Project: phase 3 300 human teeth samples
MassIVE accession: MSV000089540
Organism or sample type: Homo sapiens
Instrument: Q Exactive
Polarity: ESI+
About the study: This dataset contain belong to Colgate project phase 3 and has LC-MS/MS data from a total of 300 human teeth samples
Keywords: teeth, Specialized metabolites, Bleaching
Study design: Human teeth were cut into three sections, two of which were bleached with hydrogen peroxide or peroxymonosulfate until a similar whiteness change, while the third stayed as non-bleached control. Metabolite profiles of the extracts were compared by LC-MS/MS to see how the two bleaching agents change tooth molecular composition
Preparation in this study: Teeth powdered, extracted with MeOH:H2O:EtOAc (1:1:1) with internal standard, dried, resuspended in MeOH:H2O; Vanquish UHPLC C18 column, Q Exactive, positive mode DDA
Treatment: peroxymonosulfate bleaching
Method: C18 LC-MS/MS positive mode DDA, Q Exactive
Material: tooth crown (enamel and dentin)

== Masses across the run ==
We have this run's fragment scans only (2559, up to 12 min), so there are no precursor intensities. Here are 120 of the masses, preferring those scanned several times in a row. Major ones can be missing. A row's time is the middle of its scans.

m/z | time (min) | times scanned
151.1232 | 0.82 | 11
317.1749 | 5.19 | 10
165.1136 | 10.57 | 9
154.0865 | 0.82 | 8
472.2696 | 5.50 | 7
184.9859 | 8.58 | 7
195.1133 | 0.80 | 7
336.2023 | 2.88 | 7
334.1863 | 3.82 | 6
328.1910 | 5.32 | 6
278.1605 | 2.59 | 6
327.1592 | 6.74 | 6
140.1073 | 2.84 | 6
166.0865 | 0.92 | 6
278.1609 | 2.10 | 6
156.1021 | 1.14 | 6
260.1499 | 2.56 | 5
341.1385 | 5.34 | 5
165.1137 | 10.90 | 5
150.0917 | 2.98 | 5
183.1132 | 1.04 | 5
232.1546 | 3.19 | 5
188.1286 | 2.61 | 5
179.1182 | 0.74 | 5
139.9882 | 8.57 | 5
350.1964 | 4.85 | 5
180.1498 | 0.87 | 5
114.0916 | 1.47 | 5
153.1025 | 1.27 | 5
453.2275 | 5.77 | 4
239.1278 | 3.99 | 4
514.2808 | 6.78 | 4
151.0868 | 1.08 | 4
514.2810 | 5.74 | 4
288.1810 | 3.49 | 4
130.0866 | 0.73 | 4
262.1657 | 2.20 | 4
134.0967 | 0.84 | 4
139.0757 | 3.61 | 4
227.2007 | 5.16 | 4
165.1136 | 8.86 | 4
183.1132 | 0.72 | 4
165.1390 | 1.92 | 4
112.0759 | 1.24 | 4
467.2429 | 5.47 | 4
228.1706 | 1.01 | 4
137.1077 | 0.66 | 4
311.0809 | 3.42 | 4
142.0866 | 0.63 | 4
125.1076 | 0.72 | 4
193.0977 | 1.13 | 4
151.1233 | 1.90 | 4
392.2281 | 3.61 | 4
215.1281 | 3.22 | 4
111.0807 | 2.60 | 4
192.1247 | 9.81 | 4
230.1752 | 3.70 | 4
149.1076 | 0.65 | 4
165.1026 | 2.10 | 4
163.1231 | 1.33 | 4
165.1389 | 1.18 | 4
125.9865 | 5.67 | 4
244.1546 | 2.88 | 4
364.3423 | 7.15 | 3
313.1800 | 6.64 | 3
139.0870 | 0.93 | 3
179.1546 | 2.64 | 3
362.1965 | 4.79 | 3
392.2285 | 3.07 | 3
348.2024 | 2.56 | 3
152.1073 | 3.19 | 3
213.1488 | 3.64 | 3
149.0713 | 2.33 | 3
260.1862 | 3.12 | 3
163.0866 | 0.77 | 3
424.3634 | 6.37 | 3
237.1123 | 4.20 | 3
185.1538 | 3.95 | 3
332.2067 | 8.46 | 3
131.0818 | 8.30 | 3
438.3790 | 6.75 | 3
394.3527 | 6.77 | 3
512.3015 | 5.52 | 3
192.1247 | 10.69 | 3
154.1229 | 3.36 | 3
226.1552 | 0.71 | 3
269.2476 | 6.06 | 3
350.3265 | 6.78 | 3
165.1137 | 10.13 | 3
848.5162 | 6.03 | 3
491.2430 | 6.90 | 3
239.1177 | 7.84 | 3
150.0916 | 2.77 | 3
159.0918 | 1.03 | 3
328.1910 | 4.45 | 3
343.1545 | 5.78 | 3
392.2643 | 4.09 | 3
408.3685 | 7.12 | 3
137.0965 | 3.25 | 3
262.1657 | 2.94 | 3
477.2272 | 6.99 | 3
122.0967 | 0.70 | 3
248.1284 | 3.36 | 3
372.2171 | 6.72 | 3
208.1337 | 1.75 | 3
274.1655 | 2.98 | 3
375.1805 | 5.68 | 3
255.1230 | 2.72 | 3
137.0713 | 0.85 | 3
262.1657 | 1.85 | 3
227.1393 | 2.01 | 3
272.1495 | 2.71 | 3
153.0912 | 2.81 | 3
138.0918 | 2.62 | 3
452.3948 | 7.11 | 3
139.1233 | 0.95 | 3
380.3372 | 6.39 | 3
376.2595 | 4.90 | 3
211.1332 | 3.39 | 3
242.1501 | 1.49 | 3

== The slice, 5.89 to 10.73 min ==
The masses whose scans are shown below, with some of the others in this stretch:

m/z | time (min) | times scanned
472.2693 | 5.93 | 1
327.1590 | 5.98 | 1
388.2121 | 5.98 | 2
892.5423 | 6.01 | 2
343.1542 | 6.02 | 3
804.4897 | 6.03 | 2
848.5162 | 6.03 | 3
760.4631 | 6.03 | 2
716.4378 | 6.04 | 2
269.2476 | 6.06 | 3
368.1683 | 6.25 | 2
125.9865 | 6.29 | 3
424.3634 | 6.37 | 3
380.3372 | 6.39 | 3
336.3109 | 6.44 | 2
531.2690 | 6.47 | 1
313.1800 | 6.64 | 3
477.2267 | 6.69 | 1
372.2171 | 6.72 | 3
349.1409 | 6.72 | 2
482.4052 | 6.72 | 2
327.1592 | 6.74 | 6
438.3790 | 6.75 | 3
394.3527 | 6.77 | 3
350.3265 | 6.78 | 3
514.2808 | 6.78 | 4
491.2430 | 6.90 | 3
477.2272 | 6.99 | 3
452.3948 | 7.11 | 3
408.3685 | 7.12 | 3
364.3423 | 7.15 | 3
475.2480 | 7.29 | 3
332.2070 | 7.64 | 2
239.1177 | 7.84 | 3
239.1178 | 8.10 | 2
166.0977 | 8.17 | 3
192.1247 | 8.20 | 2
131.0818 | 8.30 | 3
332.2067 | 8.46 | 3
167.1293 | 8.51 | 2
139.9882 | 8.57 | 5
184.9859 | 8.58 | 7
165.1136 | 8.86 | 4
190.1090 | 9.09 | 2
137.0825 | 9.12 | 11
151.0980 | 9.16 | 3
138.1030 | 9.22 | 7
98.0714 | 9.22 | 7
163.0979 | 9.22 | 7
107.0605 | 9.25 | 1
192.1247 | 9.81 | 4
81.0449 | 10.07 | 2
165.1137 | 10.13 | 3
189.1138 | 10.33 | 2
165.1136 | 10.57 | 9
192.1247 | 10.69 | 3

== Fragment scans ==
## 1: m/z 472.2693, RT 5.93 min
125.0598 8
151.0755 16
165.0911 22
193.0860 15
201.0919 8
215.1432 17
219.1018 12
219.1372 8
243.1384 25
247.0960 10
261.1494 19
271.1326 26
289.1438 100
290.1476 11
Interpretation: Ion C27H38NO6+, likely [M+NH4]+ of C27H34O6; structure open. (p = 0.87).
Fragment ions: 289.1438: C17H21O4+ (C10H17NO2 lost); 271.1326: C17H19O3+; 261.1494: C16H21O3+; 247.0960: C14H15O4+; 243.1384: C16H19O2+; 219.1018: C13H15O3+; 215.1432: C15H19O+; 201.0919: C13H13O2+; 193.0860: C11H13O3+; 165.0911: C10H13O2+; 151.0755: C9H11O2+; 125.0598: C7H9O2+

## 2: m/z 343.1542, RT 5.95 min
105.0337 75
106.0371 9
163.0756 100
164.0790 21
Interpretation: [M+H]+ of C20H22O5; best candidate, uncertain: Di(propylene glycol) dibenzoate, CC(COCC(C)OC(=O)c1ccccc1)OC(=O)c1ccccc1. (p = 0.61).
Possible structures for C20H22O5 [M+H]+ (probability): 0.61 Di(propylene glycol) dibenzoate, CC(COCC(C)OC(=O)c1ccccc1)OC(=O)c1ccccc1; 0.11 2-(2-benzoyloxypropoxy)propyl benzoate, CC(COC(=O)c1ccccc1)OCC(C)OC(=O)c1ccccc1; 0.10 3-(3-benzoyloxypropoxy)propyl benzoate, O=C(OCCCOCCCOC(=O)c1ccccc1)c1ccccc1; 0.09 2-(1-benzoyloxypropan-2-yloxy)propyl benzoate, CC(COC(=O)c1ccccc1)OC(C)COC(=O)c1ccccc1; 0.09 something else
Fragment ions: 163.0756: C10H11O2+ (C10H12O3 lost); 105.0337: C7H5O+

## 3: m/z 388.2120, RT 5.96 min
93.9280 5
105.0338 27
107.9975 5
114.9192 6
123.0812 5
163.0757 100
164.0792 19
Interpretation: Tentative composition C22H30NO5+. (p = 0.90).
Fragment ions: 163.0757: C10H11O2+; 105.0338: C7H5O+

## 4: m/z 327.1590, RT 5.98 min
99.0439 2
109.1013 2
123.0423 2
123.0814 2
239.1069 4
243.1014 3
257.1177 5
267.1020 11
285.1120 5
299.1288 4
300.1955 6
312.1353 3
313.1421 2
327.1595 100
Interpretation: Ion C20H23O4+, likely [M+H]+ of C20H22O4; structure open. (p = 0.83).
Possible structures for C20H22O4 [M+H]+ (probability): 0.11 Uncinatone, CC1=C(C)C2=CC(=O)c3c(O)c4c(c(O)c3C2(C)CC1)OC(C)C4; 0.06 CC(C)c1ccc2c(c1O)C(=O)CC1C3=C(CCC21C)COC3=O; 0.04 5,5-Diisopropyl-2,2'-dimethylbiphenyl-3,3',4,4'-tetrone, CC1=C(C2=C(C)C(=O)C(=O)C(C(C)C)=C2)C=C(C(C)C)C(=O)C1=O; 0.03 CC(C)c1cc2c(c(O)c1O)C=C1C=CC(=O)C(C)(C)C1CC2=O; 0.76 something else
Fragment ions: 327.1595: C20H23O4+ precursor; 312.1353: C19H20O4+•; 299.1288: C18H19O4+ (C2H4 lost); 285.1120: C17H17O4+ (C3H6 lost); 267.1020: C17H15O3+ (C3H8O lost); 257.1177: C16H17O3+ (C4H6O lost); 243.1014: C15H15O3+ (C5H8O lost); 239.1069: C16H15O2+ (C4H8O2 lost); 109.1013: C8H13+; 99.0439: C5H7O2+

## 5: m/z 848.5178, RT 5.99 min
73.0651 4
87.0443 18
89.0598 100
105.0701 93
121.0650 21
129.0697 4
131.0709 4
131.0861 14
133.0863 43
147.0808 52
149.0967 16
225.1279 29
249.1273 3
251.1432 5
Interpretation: Ion C46H74NO13+, likely [M+NH4]+ of C46H70O13; structure open. (p = 0.71).
Possible structures for C46H70O13 [M+NH4]+ (probability): 0.11 CC(OCCOCCOCCOCCOCCOCCOCCOCCOCCOCCOCCOCCOc1ccc(C(C)c2ccccc2)cc1)c1ccccc1 (in silico); 0.89 something else
Fragment ions: 251.1432: C18H19O+; 225.1279: C16H17O+; 149.0967: C10H13O+; 147.0808: C10H11O+; 131.0861: C10H11+; 131.0709: C6H11O3+; 129.0697: C10H9+; 121.0650: C8H9O+; 105.0701: C8H9+; 87.0443: C4H7O2+

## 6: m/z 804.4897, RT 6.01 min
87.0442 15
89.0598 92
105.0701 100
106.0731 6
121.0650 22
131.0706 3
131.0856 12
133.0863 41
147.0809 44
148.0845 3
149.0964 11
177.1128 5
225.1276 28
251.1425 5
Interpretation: Ion C44H70NO12+, likely [M+NH4]+ of C44H66O12; structure open. (p = 0.72).
Fragment ions: 251.1425: C18H19O+; 225.1276: C16H17O+; 149.0964: C10H13O+; 147.0809: C10H11O+; 131.0856: C10H11+; 121.0650: C8H9O+; 105.0701: C8H9+; 87.0442: C4H7O2+

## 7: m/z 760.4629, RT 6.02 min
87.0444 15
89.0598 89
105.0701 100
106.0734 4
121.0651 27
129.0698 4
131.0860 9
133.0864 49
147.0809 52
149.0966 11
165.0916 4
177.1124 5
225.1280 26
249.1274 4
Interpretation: Fragments with one fitting formula: 149.0966 C10H13O+, 133.0864 C6H13O3+, 131.0860 C10H11+, 121.0651 C8H9O+, 105.0701 C8H9+, 89.0598 C4H9O2+, 87.0444 C4H7O2+. No formula scored well. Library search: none.

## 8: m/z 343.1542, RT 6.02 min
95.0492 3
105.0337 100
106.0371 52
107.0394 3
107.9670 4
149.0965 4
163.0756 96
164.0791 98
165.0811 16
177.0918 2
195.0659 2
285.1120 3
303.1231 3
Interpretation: [M+H]+ of C20H22O5; best candidate, uncertain: Di(propylene glycol) dibenzoate, CC(COCC(C)OC(=O)c1ccccc1)OC(=O)c1ccccc1. (p = 0.59). Class: Benzene and substituted derivatives.
Possible structures for C20H22O5 [M+H]+ (probability): 0.59 Di(propylene glycol) dibenzoate, CC(COCC(C)OC(=O)c1ccccc1)OC(=O)c1ccccc1; 0.11 2-(2-benzoyloxypropoxy)propyl benzoate, CC(COC(=O)c1ccccc1)OCC(C)OC(=O)c1ccccc1; 0.10 3-(3-benzoyloxypropoxy)propyl benzoate, O=C(OCCCOCCCOC(=O)c1ccccc1)c1ccccc1; 0.09 2-(1-benzoyloxypropan-2-yloxy)propyl benzoate, CC(COC(=O)c1ccccc1)OC(C)COC(=O)c1ccccc1; 0.11 something else
Fragment ions: 163.0756: C10H11O2+ (C10H12O3 lost); 105.0337: C7H5O+

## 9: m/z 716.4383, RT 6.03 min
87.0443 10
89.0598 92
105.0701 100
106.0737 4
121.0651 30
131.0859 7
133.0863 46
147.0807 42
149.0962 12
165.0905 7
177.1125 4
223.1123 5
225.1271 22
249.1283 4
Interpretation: Tentative composition C40H62NO10+. (p = 0.57).
Fragment ions: 249.1283: C18H17O+; 225.1271: C16H17O+; 223.1123: C16H15O+; 165.0905: C10H13O2+; 149.0962: C10H13O+; 147.0807: C10H11O+; 131.0859: C10H11+; 121.0651: C8H9O+; 105.0701: C8H9+; 87.0443: C4H7O2+

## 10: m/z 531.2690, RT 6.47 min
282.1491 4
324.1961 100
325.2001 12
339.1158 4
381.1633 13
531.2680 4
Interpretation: Tentative formulas, best first: C26H40N2NaO8+, score 0.13. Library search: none.

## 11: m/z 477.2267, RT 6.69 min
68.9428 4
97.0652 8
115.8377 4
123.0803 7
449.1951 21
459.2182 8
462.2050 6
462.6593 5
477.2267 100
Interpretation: Losses from the precursor: H2O to 459.2182, C2H4 to 449.1951. Tentative formulas, best first: C29H33O6+, score 0.84; C21H37N2O8S+, score 0.11. Under C29H33O6+: fragments: 459.2182 C29H31O5+, 449.1951 C27H29O6+, 97.0652 C6H9O+. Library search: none.

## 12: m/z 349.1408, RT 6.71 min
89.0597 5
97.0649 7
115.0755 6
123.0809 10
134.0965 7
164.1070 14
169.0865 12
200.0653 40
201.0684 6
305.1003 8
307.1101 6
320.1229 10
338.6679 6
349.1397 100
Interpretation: Ion formula C20H22NaO4+; adduct and structure open. This ion alone may not settle the call.

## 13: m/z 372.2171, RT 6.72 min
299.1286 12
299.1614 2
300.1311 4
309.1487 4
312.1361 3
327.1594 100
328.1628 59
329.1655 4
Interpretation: Tentative composition C22H30NO4+. (p = 0.69).
Fragment ions: 327.1594: C20H23O4+ (C2H7N lost); 309.1487: C20H21O3+; 299.1286: C18H19O4+ (C4H11N lost)

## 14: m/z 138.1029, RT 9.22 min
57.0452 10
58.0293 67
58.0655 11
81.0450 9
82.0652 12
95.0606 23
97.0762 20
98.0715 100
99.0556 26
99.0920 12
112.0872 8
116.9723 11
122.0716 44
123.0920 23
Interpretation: Ion formula C7H12N3+; adduct and structure open. (p = 0.99).
Fragment ions: 122.0716: C6H8N3+ (CH4 lost); 112.0872: C5H10N3+ (C2H2 lost); 99.0920: C5H11N2+ (C2HN lost); 98.0715: C4H8N3+ (C3H4 lost); 97.0762: C5H9N2+ (C2H3N lost); 95.0606: C5H7N2+ (C2H5N lost); 82.0652: C5H8N+ (C2H4N2 lost); 81.0450: C4H5N2+ (C3H7N lost); 58.0655: C3H8N+ (C4H4N2 lost); 57.0452: C2H5N2+ (C5H7N lost)

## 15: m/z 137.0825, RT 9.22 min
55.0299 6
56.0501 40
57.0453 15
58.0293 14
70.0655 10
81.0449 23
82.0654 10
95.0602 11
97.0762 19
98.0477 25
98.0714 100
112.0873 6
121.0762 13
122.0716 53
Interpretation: Ion formula C6H9N4+; adduct and structure open. (p = 0.99).
Fragment ions: 98.0714: C4H8N3+ (C2HN lost); 97.0762: C5H9N2+ (CN2 lost); 95.0602: C5H7N2+ (CH2N2 lost); 82.0654: C5H8N+ (CHN3 lost); 81.0449: C4H5N2+ (C2H4N2 lost); 70.0655: C4H8N+ (C2HN3 lost); 57.0453: C2H5N2+ (C4H4N2 lost); 56.0501: C3H6N+ (C3H3N3 lost); 55.0299: C2H3N2+ (C4H6N2 lost)

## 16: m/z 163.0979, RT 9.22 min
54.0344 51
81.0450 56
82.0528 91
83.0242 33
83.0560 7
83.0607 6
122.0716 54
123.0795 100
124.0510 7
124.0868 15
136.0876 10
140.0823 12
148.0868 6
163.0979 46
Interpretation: Ion formula C8H11N4+; adduct and structure open. (p = 1.00).
Fragment ions: 163.0979: C8H11N4+ precursor; 136.0876: C7H10N3+ (HCN lost); 124.0868: C6H10N3+ (C2HN lost); 122.0716: C6H8N3+ (C2H3N lost); 83.0607: C4H7N2+ (C4H4N2 lost); 81.0450: C4H5N2+ (C4H6N2 lost); 54.0344: C3H4N+ (C5H7N3 lost)

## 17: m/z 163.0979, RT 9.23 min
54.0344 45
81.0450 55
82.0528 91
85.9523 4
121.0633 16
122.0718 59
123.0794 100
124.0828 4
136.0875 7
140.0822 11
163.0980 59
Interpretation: Ion formula C8H11N4+; adduct and structure open. (p = 1.00).
Fragment ions: 163.0980: C8H11N4+ precursor; 136.0875: C7H10N3+ (HCN lost); 122.0718: C6H8N3+ (C2H3N lost); 121.0633: C6H7N3+•; 81.0450: C4H5N2+ (C4H6N2 lost); 54.0344: C3H4N+ (C5H7N3 lost)

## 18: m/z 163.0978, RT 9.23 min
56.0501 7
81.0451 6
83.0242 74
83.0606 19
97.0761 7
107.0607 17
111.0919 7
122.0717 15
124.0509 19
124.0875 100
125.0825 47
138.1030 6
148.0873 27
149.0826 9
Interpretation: Ion formula C8H11N4+; adduct and structure open. (p = 0.98).
Fragment ions: 149.0826: C7H9N4+ (CH2 lost); 125.0825: C5H9N4+ (C3H2 lost); 124.0875: C6H10N3+ (C2HN lost); 122.0717: C6H8N3+ (C2H3N lost); 107.0607: C6H7N2+ (C2H4N2 lost); 97.0761: C5H9N2+ (C3H2N2 lost); 83.0606: C4H7N2+ (C4H4N2 lost); 81.0451: C4H5N2+ (C4H6N2 lost); 56.0501: C3H6N+ (C5H5N3 lost)

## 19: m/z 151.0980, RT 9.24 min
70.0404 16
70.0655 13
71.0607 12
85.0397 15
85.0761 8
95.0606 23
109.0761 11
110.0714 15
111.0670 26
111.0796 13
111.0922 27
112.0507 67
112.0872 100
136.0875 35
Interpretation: Ion formula C7H11N4+; adduct and structure open. (p = 0.98).
Fragment ions: 112.0872: C5H10N3+ (C2HN lost); 111.0922: C6H11N2+ (CN2 lost); 111.0670: C4H7N4+ (C3H4 lost); 110.0714: C5H8N3+ (C2H3N lost); 109.0761: C6H9N2+ (CH2N2 lost); 95.0606: C5H7N2+ (C2H4N2 lost); 85.0761: C4H9N2+ (C3H2N2 lost); 71.0607: C3H7N2+ (C4H4N2 lost); 70.0655: C4H8N+ (C3H3N3 lost)

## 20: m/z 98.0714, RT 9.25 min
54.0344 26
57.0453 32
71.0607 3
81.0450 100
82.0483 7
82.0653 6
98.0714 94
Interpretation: Ion formula C4H8N3+; adduct and structure open. (p = 1.00).
Fragment ions: 98.0714: C4H8N3+ precursor; 81.0450: C4H5N2+ (NH3 lost); 57.0453: C2H5N2+ (C2H3N lost); 54.0344: C3H4N+ (CH4N2 lost)

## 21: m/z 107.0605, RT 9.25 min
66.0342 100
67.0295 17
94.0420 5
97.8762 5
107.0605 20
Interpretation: Ion formula C6H7N2+; adduct and structure open. (p = 0.99).
Fragment ions: 107.0605: C6H7N2+ precursor; 67.0295: C3H3N2+ (C3H4 lost); 66.0342: C4H4N+ (C2H3N lost)

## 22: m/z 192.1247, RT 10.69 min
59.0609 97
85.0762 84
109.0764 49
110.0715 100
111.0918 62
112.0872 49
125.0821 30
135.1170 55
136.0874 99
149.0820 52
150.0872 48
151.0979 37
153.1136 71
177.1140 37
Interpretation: Ion formula C9H14N5+; adduct and structure open. This scan alone may not settle the call. (p = 0.97).
Fragment ions: 153.1136: C7H13N4+ (C2HN lost); 151.0979: C7H11N4+ (C2H3N lost); 149.0820: C7H9N4+ (C2H5N lost); 136.0874: C7H10N3+ (C2H4N2 lost); 125.0821: C5H9N4+ (C4H5N lost); 112.0872: C5H10N3+ (C4H4N2 lost); 111.0918: C6H11N2+ (C3H3N3 lost); 110.0715: C5H8N3+ (C4H6N2 lost); 109.0764: C6H9N2+ (C3H5N3 lost); 85.0762: C4H9N2+ (C5H5N3 lost); 59.0609: C2H7N2+ (C7H7N3 lost)

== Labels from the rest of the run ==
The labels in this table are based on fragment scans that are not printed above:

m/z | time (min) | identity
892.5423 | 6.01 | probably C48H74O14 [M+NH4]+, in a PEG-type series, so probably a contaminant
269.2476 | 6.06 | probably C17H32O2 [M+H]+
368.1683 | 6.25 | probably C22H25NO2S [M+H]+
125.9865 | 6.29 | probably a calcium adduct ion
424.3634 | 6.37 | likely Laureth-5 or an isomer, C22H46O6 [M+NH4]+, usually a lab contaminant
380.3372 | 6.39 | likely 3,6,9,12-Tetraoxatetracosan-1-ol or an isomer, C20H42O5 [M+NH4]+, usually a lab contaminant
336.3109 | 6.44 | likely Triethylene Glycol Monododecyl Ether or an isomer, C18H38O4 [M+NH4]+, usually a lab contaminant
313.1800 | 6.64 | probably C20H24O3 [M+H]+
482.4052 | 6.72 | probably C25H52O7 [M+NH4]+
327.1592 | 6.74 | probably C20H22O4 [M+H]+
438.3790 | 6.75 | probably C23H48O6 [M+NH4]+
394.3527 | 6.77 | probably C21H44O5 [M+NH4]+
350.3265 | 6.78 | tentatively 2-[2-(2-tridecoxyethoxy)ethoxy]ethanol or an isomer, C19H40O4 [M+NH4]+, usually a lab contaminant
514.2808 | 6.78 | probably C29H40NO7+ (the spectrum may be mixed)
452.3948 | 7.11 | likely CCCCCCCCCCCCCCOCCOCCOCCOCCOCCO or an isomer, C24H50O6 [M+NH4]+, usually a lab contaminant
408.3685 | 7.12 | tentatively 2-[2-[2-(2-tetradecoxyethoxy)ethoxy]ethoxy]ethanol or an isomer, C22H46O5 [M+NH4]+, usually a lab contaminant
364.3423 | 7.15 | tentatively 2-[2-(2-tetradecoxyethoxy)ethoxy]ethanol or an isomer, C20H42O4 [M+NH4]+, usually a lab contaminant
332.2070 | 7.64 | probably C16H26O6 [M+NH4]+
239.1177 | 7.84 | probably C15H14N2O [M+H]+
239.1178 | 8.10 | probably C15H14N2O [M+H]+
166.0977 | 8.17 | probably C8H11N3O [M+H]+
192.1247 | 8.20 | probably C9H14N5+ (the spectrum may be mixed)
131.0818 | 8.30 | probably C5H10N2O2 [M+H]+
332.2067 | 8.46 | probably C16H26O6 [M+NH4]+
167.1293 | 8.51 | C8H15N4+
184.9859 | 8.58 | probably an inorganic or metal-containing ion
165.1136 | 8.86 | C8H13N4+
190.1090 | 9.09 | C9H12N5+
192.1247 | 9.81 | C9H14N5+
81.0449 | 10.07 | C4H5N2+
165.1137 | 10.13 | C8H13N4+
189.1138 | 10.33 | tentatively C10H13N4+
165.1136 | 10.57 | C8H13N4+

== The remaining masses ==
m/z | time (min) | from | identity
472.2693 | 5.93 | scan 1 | probably C27H34O6 [M+NH4]+
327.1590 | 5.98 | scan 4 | probably C20H22O4 [M+H]+
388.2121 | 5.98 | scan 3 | tentatively C22H30NO5+
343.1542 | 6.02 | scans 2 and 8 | tentatively Di(propylene glycol) dibenzoate, C20H22O5 [M+H]+, usually a lab contaminant
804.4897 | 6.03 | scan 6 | probably C44H66O12 [M+NH4]+, in a PEG-type series, so probably a contaminant
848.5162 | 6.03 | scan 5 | probably C46H70O13 [M+NH4]+, in a PEG-type series, so probably a contaminant
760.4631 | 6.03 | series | probably a PEG-type polymer or detergent, one of a series with steps of C2H4O
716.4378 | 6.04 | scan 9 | tentatively C40H62NO10+, in a PEG-type series, so probably a contaminant
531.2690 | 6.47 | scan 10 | unlabelled
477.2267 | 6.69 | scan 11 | unlabelled
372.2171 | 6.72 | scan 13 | tentatively C22H30NO4+
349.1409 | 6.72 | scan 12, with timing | probably [M+Na]+ of the molecule that gives 327.1592 (C20H22O4)
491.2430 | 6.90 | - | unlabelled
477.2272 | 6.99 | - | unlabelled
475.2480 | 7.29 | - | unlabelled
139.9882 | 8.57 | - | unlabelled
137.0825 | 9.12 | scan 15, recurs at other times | C6H9N4+ (perhaps background, or a peak's tail)
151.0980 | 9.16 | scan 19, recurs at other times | C7H11N4+ (perhaps background, or a peak's tail)
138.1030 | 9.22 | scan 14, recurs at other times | C7H12N3+ (perhaps background, or a peak's tail)
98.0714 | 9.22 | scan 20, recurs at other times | C4H8N3+ (perhaps background, or a peak's tail)
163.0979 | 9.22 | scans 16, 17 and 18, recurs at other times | C8H11N4+ (perhaps background, or a peak's tail)
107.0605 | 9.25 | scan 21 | C6H7N2+
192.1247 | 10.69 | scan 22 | probably C9H14N5+

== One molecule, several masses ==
- At 6.74 min, 2 masses probably come from one molecule, C20H22O4: 327.1592 [M+H]+ and 349.1409 [M+Na]+.